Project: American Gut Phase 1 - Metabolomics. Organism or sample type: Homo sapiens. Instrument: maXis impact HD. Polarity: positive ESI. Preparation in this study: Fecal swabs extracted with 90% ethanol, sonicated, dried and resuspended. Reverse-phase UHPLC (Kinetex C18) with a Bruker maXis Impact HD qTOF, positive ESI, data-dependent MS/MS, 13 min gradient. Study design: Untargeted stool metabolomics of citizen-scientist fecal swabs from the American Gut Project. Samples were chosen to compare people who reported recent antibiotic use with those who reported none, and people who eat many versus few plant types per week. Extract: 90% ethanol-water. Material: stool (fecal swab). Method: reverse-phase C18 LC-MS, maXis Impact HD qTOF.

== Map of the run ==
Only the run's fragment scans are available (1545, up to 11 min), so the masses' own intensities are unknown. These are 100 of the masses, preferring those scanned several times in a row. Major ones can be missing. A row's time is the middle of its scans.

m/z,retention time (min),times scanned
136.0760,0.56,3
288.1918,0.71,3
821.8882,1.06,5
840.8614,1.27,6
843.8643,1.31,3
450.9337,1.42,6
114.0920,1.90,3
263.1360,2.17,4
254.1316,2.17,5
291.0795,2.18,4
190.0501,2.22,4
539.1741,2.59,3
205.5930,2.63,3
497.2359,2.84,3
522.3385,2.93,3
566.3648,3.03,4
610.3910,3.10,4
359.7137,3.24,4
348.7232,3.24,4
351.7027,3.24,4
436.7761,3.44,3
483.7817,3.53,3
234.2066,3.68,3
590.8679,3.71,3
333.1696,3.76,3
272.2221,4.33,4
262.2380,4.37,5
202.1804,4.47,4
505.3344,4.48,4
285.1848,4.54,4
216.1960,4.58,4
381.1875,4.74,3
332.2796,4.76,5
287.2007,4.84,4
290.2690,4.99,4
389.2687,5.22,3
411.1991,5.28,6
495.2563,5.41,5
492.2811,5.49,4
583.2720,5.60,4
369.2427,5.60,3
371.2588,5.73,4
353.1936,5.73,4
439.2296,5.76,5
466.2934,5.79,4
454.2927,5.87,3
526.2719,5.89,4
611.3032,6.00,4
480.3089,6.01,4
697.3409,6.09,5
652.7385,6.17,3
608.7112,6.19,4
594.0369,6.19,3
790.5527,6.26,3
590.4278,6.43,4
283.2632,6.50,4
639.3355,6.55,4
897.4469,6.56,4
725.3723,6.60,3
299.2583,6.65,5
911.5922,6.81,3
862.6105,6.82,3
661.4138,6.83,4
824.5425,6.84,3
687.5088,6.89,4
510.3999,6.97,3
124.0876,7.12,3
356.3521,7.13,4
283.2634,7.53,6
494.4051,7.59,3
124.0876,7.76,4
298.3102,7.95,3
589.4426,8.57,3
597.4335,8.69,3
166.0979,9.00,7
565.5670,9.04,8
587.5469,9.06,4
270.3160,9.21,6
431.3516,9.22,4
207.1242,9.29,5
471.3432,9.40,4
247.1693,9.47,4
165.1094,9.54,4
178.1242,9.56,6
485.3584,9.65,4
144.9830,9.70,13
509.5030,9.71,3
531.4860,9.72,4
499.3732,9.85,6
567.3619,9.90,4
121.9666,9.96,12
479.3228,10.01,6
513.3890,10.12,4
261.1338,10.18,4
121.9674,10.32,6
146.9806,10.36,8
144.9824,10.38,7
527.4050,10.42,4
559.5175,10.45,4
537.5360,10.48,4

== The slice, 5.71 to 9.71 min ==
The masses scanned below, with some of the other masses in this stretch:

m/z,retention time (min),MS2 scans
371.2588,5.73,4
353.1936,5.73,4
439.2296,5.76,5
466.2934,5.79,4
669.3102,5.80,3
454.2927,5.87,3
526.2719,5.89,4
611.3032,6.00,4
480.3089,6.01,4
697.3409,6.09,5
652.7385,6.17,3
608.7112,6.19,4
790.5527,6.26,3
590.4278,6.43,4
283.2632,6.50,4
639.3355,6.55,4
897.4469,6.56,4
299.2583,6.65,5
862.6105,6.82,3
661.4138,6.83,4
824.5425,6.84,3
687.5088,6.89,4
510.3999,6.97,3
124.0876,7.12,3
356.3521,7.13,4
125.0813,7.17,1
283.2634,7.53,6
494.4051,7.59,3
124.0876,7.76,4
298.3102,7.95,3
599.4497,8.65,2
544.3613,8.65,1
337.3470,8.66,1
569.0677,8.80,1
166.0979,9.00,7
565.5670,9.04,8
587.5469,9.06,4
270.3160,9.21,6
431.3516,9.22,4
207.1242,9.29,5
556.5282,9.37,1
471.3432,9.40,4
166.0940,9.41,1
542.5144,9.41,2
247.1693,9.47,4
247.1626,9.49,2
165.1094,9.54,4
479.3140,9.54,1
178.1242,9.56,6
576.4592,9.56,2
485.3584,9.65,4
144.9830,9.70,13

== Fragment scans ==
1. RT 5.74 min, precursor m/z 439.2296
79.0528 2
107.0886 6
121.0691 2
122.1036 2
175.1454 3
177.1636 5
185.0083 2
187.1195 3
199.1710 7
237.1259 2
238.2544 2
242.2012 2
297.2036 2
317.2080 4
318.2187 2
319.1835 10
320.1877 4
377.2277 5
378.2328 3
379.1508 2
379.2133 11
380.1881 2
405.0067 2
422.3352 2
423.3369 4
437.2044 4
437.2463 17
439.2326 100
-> Ion formula probably C21H36NaO8+. This scan alone may not settle the call.

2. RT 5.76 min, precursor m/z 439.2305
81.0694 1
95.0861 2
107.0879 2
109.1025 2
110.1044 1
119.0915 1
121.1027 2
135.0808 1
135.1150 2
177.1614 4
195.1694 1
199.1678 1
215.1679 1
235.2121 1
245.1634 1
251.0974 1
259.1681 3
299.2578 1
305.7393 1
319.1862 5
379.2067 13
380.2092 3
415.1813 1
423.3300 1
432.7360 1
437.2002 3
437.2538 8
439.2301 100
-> Ion formula probably C21H36NaO8+. This scan alone may not settle the call. Confidence 0.82.
Peak formulas, by exact mass: 81.0694 C6H9+ | 95.0861 C7H11+ | 135.0808 C9H11O+ | 199.1678 C12H23O2+ | 299.2578 C18H35O3+ (C3HNaO5 lost) | 319.1862 C17H28NaO4+ (C4H8O4 lost) | 379.2067 C19H32NaO6+ (C2H4O2 lost) | 439.2301 C21H36NaO8+ (precursor)

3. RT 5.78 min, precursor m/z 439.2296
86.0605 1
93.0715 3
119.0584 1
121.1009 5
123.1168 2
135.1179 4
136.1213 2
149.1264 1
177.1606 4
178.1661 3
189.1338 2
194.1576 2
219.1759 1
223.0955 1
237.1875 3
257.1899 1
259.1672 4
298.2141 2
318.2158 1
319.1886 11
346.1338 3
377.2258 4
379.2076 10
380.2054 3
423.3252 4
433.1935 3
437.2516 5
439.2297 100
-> Ion formula probably C21H36NaO8+.

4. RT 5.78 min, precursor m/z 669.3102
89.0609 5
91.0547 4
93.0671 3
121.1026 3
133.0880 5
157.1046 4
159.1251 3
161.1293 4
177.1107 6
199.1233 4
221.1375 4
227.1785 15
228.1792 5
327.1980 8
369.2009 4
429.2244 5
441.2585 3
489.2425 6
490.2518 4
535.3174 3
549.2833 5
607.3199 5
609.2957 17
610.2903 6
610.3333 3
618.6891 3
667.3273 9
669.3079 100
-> Ion formula probably C31H50NaO14+. This scan alone may not settle the call.

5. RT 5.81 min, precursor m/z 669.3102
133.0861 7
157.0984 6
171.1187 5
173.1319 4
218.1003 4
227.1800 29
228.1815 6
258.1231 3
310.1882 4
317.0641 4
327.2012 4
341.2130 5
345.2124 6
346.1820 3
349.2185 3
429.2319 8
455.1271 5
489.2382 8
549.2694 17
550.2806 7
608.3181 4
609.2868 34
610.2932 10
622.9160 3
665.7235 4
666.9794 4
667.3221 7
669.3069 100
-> Ion formula probably C31H50NaO14+. Confidence 0.80.
Peak formulas, by exact mass: 173.1319 C13H17+ | 227.1800 C17H23+ | 310.1882 C19H27NaO2+• | 327.2012 C14H31O8+ | 429.2319 C18H37O11+ | 608.3181 C30H49NaO11+• | 609.2868 C29H46NaO12+ (C2H4O2 lost) | 610.2932 C29H47NaO12+• | 669.3069 C31H50NaO14+ (precursor)

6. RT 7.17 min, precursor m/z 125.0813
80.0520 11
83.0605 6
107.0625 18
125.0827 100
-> Ion formula probably C5H9N4+. This scan alone may not settle the call.

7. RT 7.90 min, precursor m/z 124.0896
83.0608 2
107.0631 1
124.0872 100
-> Composition C6H10N3+; not identified further. Confidence 0.92.
Peak formulas, by exact mass: 83.0608 C4H7N2+ (C2H3N lost) | 124.0872 C6H10N3+ (precursor)

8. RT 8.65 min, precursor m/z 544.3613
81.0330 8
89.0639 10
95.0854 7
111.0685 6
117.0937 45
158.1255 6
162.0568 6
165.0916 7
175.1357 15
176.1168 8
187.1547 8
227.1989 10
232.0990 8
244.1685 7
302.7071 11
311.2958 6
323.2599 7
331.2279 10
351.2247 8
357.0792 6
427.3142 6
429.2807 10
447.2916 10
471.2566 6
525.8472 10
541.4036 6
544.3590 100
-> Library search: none. No formula scored well. By mass alone: 165.0916 C10H13O2+, 95.0854 C7H11+.

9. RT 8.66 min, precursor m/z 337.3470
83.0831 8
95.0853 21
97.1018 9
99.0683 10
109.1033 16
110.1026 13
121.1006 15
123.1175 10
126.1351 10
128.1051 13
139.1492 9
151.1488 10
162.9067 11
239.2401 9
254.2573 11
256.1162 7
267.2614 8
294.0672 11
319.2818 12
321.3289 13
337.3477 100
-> Probably FOH 23:2, C23H44O, as [M+H]+.

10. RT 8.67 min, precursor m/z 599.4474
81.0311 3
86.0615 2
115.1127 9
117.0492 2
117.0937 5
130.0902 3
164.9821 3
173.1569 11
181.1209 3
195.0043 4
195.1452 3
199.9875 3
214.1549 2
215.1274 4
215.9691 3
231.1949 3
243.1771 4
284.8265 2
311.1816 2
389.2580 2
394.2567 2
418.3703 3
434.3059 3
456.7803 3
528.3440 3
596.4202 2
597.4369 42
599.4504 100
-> Ion formula probably C32H64NaO8+. This ion alone may not settle the call.

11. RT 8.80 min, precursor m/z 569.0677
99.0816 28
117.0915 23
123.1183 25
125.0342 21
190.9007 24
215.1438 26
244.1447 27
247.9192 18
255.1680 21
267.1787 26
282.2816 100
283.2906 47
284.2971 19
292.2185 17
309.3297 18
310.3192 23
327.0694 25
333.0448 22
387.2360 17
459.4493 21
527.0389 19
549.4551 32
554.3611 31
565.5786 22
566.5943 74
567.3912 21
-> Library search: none. No formula scored well. By mass alone: 125.0342 C5H5N2O2+, 117.0915 C6H13O2+.

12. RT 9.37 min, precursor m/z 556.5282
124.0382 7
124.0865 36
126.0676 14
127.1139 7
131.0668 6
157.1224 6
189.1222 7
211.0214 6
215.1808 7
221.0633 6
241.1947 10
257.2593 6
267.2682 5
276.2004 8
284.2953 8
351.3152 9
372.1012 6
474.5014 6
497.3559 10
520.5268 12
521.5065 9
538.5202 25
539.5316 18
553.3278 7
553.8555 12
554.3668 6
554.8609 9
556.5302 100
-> Composition C34H70NO4+; not identified further. This scan alone may not settle the call.

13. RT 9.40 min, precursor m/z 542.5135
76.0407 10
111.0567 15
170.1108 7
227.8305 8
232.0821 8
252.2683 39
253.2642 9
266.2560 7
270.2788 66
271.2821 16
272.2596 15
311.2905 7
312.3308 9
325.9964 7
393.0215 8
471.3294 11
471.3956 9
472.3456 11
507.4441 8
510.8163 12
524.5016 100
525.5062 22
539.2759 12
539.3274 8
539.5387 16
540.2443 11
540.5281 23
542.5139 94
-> Probably Cer 33:0;O3, C33H67NO4, as [M+H]+. Confidence 0.75.
Peak formulas, by exact mass: 252.2683 C17H34N+ | 270.2788 C17H36NO+ | 272.2596 C16H34NO2+ | 524.5016 C33H66NO3+ (H2O lost) | 542.5139 C33H68NO4+ (precursor)

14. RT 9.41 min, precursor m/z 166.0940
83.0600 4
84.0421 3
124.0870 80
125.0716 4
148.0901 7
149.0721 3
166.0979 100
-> Ion formula probably C10H13O2+. The selected precursor is its M+1 isotope peak.

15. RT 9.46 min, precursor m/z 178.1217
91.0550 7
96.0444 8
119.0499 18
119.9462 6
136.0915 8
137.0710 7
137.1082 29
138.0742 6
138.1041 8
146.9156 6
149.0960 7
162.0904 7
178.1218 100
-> Composition C11H16NO+; not identified further. This scan alone may not settle the call.

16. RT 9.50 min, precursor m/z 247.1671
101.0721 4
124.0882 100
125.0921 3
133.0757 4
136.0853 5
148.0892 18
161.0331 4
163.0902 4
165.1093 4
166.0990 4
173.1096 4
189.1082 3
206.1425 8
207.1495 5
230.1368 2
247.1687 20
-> Ion formula probably C12H19N6+. This scan alone may not settle the call.

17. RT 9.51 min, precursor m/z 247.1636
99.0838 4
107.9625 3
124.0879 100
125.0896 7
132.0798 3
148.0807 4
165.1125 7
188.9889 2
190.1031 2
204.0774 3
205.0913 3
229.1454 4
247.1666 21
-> Ion formula probably C11H23N2O4+. This scan alone may not settle the call. Confidence 0.66.
Peak formulas, by exact mass: 165.1125 C7H17O4+ (C4H6N2 lost) | 247.1666 C11H23N2O4+ (precursor)

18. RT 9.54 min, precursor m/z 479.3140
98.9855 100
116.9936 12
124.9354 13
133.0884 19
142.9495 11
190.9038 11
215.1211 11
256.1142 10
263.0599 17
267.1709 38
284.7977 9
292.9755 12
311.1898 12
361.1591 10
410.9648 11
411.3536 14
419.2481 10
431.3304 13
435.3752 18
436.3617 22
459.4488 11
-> Ion formula probably C29H44NaO4+. This ion alone may not settle the call.

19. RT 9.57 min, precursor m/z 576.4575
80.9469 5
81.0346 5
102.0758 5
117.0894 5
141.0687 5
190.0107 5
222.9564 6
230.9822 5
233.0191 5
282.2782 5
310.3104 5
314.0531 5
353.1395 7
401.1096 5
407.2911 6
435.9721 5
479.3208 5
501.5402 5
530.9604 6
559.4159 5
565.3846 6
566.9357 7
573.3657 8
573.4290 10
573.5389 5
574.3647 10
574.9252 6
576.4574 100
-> Ion formula probably C33H63NNaO5+. This ion alone may not settle the call.

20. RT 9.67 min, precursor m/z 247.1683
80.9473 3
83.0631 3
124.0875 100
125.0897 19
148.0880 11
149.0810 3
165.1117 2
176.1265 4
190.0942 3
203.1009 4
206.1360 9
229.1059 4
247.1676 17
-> Composition C12H19N6+; not identified further. This scan alone may not settle the call. Confidence 0.94.
Peak formulas, by exact mass: 124.0875 C6H10N3+ (C6H9N3 lost) | 247.1676 C12H19N6+ (precursor)

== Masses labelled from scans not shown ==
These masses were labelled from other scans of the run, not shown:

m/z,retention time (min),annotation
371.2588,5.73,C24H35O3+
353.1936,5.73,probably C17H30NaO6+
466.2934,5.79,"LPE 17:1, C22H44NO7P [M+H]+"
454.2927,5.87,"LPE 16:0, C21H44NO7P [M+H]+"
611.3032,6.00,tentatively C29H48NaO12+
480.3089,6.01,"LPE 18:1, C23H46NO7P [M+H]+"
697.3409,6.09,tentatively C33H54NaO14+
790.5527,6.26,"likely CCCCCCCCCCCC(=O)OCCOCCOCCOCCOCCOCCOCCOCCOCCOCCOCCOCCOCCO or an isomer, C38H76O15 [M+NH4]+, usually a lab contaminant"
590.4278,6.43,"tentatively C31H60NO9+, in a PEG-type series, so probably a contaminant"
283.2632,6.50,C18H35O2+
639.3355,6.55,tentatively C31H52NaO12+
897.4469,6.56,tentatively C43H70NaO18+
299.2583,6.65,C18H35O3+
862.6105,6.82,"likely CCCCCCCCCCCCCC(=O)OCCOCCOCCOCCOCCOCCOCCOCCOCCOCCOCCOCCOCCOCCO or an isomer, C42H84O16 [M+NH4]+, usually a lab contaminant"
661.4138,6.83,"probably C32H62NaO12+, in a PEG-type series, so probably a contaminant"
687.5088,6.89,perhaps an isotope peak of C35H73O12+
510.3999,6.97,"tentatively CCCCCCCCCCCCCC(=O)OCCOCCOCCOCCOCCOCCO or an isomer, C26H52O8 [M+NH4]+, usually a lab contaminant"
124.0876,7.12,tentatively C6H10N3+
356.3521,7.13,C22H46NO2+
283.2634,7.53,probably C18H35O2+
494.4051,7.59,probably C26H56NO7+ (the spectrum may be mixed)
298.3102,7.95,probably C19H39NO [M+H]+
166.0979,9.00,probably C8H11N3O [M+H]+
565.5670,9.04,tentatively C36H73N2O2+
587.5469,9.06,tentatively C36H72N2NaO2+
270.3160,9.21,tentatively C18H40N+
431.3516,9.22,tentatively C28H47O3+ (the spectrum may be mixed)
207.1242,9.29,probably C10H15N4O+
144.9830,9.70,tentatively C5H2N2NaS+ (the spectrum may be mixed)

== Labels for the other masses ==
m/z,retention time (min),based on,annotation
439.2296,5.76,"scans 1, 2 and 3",tentatively C21H36NaO8+
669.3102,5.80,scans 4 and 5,tentatively C31H50NaO14+
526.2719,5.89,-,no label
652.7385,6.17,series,"likely a PEG-type polymer or detergent, in a series with steps of C2H4O"
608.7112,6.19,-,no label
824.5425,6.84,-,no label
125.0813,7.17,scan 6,tentatively C5H9N4+
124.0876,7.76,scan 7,C6H10N3+
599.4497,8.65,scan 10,tentatively C32H64NaO8+
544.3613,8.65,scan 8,no label
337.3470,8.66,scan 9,"likely FOH 23:2, C23H44O [M+H]+"
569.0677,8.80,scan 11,no label
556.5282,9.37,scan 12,probably C34H70NO4+
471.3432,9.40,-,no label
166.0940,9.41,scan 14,perhaps an isotope peak of C10H13O2+
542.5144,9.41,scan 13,"likely Cer 33:0;O3, C33H67NO4 [M+H]+"
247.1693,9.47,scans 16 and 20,tentatively C12H19N6+
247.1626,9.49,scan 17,tentatively C11H23N2O4+
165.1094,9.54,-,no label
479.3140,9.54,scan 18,tentatively C29H44NaO4+
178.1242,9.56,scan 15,probably C11H16NO+
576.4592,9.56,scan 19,tentatively C33H63NNaO5+
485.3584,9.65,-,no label